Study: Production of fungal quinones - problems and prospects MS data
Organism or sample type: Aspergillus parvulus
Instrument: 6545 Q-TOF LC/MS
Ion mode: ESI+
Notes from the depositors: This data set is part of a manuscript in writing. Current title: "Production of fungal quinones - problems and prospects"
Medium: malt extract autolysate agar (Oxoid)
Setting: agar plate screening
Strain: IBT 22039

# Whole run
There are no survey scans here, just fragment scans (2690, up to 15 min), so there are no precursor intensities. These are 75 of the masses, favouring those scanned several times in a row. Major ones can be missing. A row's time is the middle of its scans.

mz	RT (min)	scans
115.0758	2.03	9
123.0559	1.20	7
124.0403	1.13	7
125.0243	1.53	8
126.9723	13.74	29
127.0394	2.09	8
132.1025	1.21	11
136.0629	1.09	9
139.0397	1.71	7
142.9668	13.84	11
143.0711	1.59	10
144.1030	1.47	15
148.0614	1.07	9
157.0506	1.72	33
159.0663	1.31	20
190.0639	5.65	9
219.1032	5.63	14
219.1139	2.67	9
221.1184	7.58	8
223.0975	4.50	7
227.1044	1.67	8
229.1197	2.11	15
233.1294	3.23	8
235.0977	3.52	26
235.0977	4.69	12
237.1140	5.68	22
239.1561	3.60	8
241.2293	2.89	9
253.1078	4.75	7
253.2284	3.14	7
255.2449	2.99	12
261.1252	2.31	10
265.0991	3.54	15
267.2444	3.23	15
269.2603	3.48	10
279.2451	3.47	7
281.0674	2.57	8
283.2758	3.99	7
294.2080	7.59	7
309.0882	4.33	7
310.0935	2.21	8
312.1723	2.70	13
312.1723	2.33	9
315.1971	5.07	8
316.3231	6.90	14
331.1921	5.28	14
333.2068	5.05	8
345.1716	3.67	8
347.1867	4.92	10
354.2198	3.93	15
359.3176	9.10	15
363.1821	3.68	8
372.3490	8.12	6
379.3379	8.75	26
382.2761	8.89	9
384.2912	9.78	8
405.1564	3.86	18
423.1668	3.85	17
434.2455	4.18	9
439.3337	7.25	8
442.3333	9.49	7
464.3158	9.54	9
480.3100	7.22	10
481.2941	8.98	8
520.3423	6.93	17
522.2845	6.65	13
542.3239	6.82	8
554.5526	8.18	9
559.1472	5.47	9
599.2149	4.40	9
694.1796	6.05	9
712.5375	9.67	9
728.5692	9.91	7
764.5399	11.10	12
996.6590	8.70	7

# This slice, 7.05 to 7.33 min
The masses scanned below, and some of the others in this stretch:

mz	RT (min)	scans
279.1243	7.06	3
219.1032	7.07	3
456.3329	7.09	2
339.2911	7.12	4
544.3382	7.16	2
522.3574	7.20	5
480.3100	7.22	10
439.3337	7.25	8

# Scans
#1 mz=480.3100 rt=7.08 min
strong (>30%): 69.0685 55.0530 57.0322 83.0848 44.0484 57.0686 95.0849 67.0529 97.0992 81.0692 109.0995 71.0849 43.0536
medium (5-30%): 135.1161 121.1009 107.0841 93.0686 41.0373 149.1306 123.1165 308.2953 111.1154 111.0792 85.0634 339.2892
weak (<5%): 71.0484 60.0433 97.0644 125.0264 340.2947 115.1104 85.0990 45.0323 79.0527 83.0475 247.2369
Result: Probably LPE 18:1, C23H46NO7P, as [M+H]+. Estimated probability 0.86.
Fragment ions: 339.2892 C21H39O3+ | 149.1306 C11H17+ | 135.1161 C10H15+ | 123.1165 C9H15+ | 121.1009 C9H13+ | 111.1154 C8H15+ | 111.0792 C7H11O+ | 109.0995 C8H13+ | 107.0841 C8H11+ | 95.0849 C7H11+ | 93.0686 C7H9+ | 85.0634 C5H9O+ | 83.0848 C6H11+ | 81.0692 C6H9+ | 71.0849 C5H11+ | 71.0484 C4H7O+ | 69.0685 C5H9+ | 67.0529 C5H7+ | 60.0433 C2H6NO+ | 57.0686 C4H9+ | 57.0322 C3H5O+ | 55.0530 C4H7+ | 44.0484 C2H6N+ | 43.0536 C3H7+ | 41.0373 C3H5+

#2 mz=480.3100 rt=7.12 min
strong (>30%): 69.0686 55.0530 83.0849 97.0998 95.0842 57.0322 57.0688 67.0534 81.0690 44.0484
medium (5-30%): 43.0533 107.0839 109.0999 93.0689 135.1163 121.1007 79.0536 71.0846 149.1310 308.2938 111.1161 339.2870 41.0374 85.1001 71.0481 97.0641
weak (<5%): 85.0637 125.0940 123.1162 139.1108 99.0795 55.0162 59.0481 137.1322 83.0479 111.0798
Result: Probably LPE 18:1, C23H46NO7P, as [M+H]+. Estimated probability 0.86.
Fragment ions: 339.2870 C21H39O3+ | 308.2938 C20H38NO+ | 149.1310 C11H17+ | 135.1163 C10H15+ | 121.1007 C9H13+ | 111.1161 C8H15+ | 109.0999 C8H13+ | 107.0839 C8H11+ | 97.0998 C7H13+ | 97.0641 C6H9O+ | 95.0842 C7H11+ | 93.0689 C7H9+ | 85.1001 C6H13+ | 85.0637 C5H9O+ | 83.0849 C6H11+ | 81.0690 C6H9+ | 79.0536 C6H7+ | 71.0846 C5H11+ | 71.0481 C4H7O+ | 69.0686 C5H9+ | 67.0534 C5H7+ | 57.0688 C4H9+ | 57.0322 C3H5O+ | 55.0530 C4H7+ | 44.0484 C2H6N+ | 43.0533 C3H7+ | 41.0374 C3H5+

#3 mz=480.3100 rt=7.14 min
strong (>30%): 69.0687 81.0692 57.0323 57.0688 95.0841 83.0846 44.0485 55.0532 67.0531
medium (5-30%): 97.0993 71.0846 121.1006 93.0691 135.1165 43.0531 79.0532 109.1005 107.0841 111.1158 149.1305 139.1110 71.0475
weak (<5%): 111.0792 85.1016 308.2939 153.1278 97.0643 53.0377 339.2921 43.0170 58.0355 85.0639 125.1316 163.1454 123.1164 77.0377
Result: Probably LPE 18:1, C23H46NO7P, as [M+H]+. Estimated probability 0.86.
Fragment ions: 149.1305 C11H17+ | 139.1110 C9H15O+ | 135.1165 C10H15+ | 121.1006 C9H13+ | 111.1158 C8H15+ | 111.0792 C7H11O+ | 109.1005 C8H13+ | 107.0841 C8H11+ | 95.0841 C7H11+ | 93.0691 C7H9+ | 83.0846 C6H11+ | 81.0692 C6H9+ | 79.0532 C6H7+ | 71.0846 C5H11+ | 69.0687 C5H9+ | 67.0531 C5H7+ | 57.0688 C4H9+ | 57.0323 C3H5O+ | 55.0532 C4H7+ | 44.0485 C2H6N+ | 43.0531 C3H7+

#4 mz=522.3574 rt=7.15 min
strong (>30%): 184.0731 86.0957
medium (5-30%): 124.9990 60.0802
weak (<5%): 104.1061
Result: [M+H]+ of LPC 18:1, C26H52NO7P (rule-based lipid annotation). The chain is known only by its carbons and double bonds.
Fragment ions: 184.0731 C5H15NO4P+ | 124.9990 C2H6O4P+ | 86.0957 C5H12N+ | 60.0802 C3H10N+

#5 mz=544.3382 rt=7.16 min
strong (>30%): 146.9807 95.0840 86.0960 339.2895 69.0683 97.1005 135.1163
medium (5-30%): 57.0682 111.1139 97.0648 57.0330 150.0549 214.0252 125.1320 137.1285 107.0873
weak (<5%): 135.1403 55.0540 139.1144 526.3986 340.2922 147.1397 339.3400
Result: Comes out with scan 4, and the two masses fit one molecule, C26H52NO7P, as [M+H]+ there and [M+Na]+ here. That would make the ion C26H52NNaO7P+.
Fragment ions: 150.0549 C8H8NO2+ | 146.9807 C2H5NaO4P+ | 135.1163 C10H15+ | 125.1320 C9H17+ | 97.1005 C7H13+ | 97.0648 C6H9O+ | 95.0840 C7H11+ | 86.0960 C5H12N+ | 57.0330 C3H5O+

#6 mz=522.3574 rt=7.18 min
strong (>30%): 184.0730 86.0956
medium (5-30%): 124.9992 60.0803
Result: The ion is C26H53NO7P+. Estimated probability 1.00. Class: Glycerophospholipids.
Fragment ions: 184.0730 C5H15NO4P+ | 124.9992 C2H6O4P+ | 86.0956 C5H12N+ | 60.0803 C3H10N+

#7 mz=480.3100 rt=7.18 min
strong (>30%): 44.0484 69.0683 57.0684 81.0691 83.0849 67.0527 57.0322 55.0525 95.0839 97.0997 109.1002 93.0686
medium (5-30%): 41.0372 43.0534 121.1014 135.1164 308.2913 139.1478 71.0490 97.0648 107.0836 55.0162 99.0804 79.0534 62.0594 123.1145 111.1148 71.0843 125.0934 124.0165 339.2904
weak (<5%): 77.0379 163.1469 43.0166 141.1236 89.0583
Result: A weak lead: LPE 18:1, C23H46NO7P, [M+H]+. Estimated probability 0.58.
Fragment ions: 308.2913 C20H38NO+ | 163.1469 C12H19+ | 139.1478 C10H19+ | 135.1164 C10H15+ | 121.1014 C9H13+ | 109.1002 C8H13+ | 99.0804 C6H11O+ | 97.0997 C7H13+ | 97.0648 C6H9O+ | 95.0839 C7H11+ | 93.0686 C7H9+ | 83.0849 C6H11+ | 81.0691 C6H9+ | 79.0534 C6H7+ | 77.0379 C6H5+ | 71.0843 C5H11+ | 71.0490 C4H7O+ | 67.0527 C5H7+ | 62.0594 C2H8NO+ | 57.0684 C4H9+ | 57.0322 C3H5O+ | 44.0484 C2H6N+ | 43.0534 C3H7+

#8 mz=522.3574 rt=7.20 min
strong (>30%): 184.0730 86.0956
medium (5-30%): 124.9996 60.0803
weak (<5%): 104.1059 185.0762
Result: LPC 18:1, C26H52NO7P, [M+H]+; lysophosphatidylcholine by its class-specific fragments.
Fragment ions: 184.0730 C5H15NO4P+ | 124.9996 C2H6O4P+ | 104.1059 C5H14NO+ | 86.0956 C5H12N+ | 60.0803 C3H10N+

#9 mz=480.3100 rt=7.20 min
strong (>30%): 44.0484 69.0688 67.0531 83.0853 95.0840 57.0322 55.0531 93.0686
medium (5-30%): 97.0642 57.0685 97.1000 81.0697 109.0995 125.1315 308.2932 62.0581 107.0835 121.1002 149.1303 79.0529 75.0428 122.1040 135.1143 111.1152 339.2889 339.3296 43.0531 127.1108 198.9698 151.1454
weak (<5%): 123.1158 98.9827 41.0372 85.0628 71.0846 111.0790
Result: A weak lead: LPE 18:1, C23H46NO7P, [M+H]+. Estimated probability 0.58.
Fragment ions: 339.2889 C21H39O3+ | 308.2932 C20H38NO+ | 127.1108 C8H15O+ | 125.1315 C9H17+ | 123.1158 C9H15+ | 121.1002 C9H13+ | 111.1152 C8H15+ | 109.0995 C8H13+ | 98.9827 H4O4P+ | 97.1000 C7H13+ | 97.0642 C6H9O+ | 95.0840 C7H11+ | 93.0686 C7H9+ | 83.0853 C6H11+ | 81.0697 C6H9+ | 79.0529 C6H7+ | 75.0428 C3H7O2+ | 69.0688 C5H9+ | 67.0531 C5H7+ | 57.0685 C4H9+ | 57.0322 C3H5O+ | 55.0531 C4H7+ | 44.0484 C2H6N+ | 43.0531 C3H7+ | 41.0372 C3H5+

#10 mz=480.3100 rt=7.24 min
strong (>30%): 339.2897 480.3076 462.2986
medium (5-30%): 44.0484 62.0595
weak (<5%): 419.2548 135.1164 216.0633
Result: LPE 18:1, C23H46NO7P, [M+H]+; lysophosphatidylethanolamine by its class-specific fragments. The chain is known only by its carbons and double bonds.
Fragment ions: 480.3076 C23H47NO7P+ (precursor) | 419.2548 C21H40O6P+ | 62.0595 C2H8NO+ | 44.0484 C2H6N+

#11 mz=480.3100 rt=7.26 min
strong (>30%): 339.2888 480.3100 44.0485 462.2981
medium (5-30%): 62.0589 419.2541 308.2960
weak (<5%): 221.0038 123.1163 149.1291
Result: lysophosphatidylethanolamine; LPE 18:1; C23H46NO7P; [M+H]+.
Fragment ions: 480.3100 C23H47NO7P+ (precursor) | 419.2541 C21H40O6P+ | 339.2888 C21H39O3+ | 62.0589 C2H8NO+ | 44.0485 C2H6N+

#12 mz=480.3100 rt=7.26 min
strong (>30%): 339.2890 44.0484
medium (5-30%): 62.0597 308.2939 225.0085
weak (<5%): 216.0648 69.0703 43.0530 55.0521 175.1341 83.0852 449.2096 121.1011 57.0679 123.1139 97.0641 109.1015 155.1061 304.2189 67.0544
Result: LPE 18:1, C23H46NO7P, [M+H]+; lysophosphatidylethanolamine by its class-specific fragments.
Fragment ions: 339.2890 C21H39O3+ | 308.2939 C20H38NO+ | 69.0703 C5H9+ | 62.0597 C2H8NO+ | 44.0484 C2H6N+ | 43.0530 C3H7+

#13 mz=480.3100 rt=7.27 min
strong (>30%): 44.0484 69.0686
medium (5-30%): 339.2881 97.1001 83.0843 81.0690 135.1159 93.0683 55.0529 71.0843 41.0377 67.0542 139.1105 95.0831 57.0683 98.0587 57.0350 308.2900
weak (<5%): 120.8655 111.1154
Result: A weak lead: LPE 18:1, C23H46NO7P, [M+H]+. Estimated probability 0.59.
Fragment ions: 339.2881 C21H39O3+ | 139.1105 C9H15O+ | 135.1159 C10H15+ | 98.0587 C5H8NO+ | 97.1001 C7H13+ | 93.0683 C7H9+ | 83.0843 C6H11+ | 81.0690 C6H9+ | 71.0843 C5H11+ | 69.0686 C5H9+ | 67.0542 C5H7+ | 55.0529 C4H7+ | 44.0484 C2H6N+ | 41.0377 C3H5+

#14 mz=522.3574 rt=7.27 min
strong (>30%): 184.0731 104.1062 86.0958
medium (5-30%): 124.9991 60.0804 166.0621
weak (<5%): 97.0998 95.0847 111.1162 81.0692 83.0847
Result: LPC 18:1, C26H52NO7P, [M+H]+; lysophosphatidylcholine by its class-specific fragments.
Fragment ions: 184.0731 C5H15NO4P+ | 166.0621 C5H13NO3P+ | 124.9991 C2H6O4P+ | 104.1062 C5H14NO+ | 86.0958 C5H12N+ | 60.0804 C3H10N+

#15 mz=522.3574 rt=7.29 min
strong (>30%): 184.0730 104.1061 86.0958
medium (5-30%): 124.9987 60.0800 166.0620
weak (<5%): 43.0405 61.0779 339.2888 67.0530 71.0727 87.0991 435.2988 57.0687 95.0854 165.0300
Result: Fragments are those of a lysophosphatidylcholine. Mass fits LPC 18:1, C26H52NO7P, as [M+H]+.
Fragment ions: 184.0730 C5H15NO4P+ | 166.0620 C5H13NO3P+ | 124.9987 C2H6O4P+ | 104.1061 C5H14NO+ | 86.0958 C5H12N+ | 60.0800 C3H10N+

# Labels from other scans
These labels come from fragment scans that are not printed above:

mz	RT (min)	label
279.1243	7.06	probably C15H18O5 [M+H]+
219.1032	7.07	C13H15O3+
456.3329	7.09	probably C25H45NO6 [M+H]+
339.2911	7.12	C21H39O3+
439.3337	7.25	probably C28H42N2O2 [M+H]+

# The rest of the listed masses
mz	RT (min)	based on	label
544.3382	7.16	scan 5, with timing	probably [M+Na]+ of the molecule that gives 522.3574 (LPC 18:1)
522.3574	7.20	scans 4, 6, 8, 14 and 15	LPC 18:1, C26H52NO7P [M+H]+
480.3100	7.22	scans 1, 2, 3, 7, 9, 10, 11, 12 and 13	likely LPE 18:1, C23H46NO7P [M+H]+

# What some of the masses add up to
- At 7.20 min, 2 masses probably come from one molecule, LPC 18:1 (C26H52NO7P): 522.3574 [M+H]+ and 544.3382 [M+Na]+.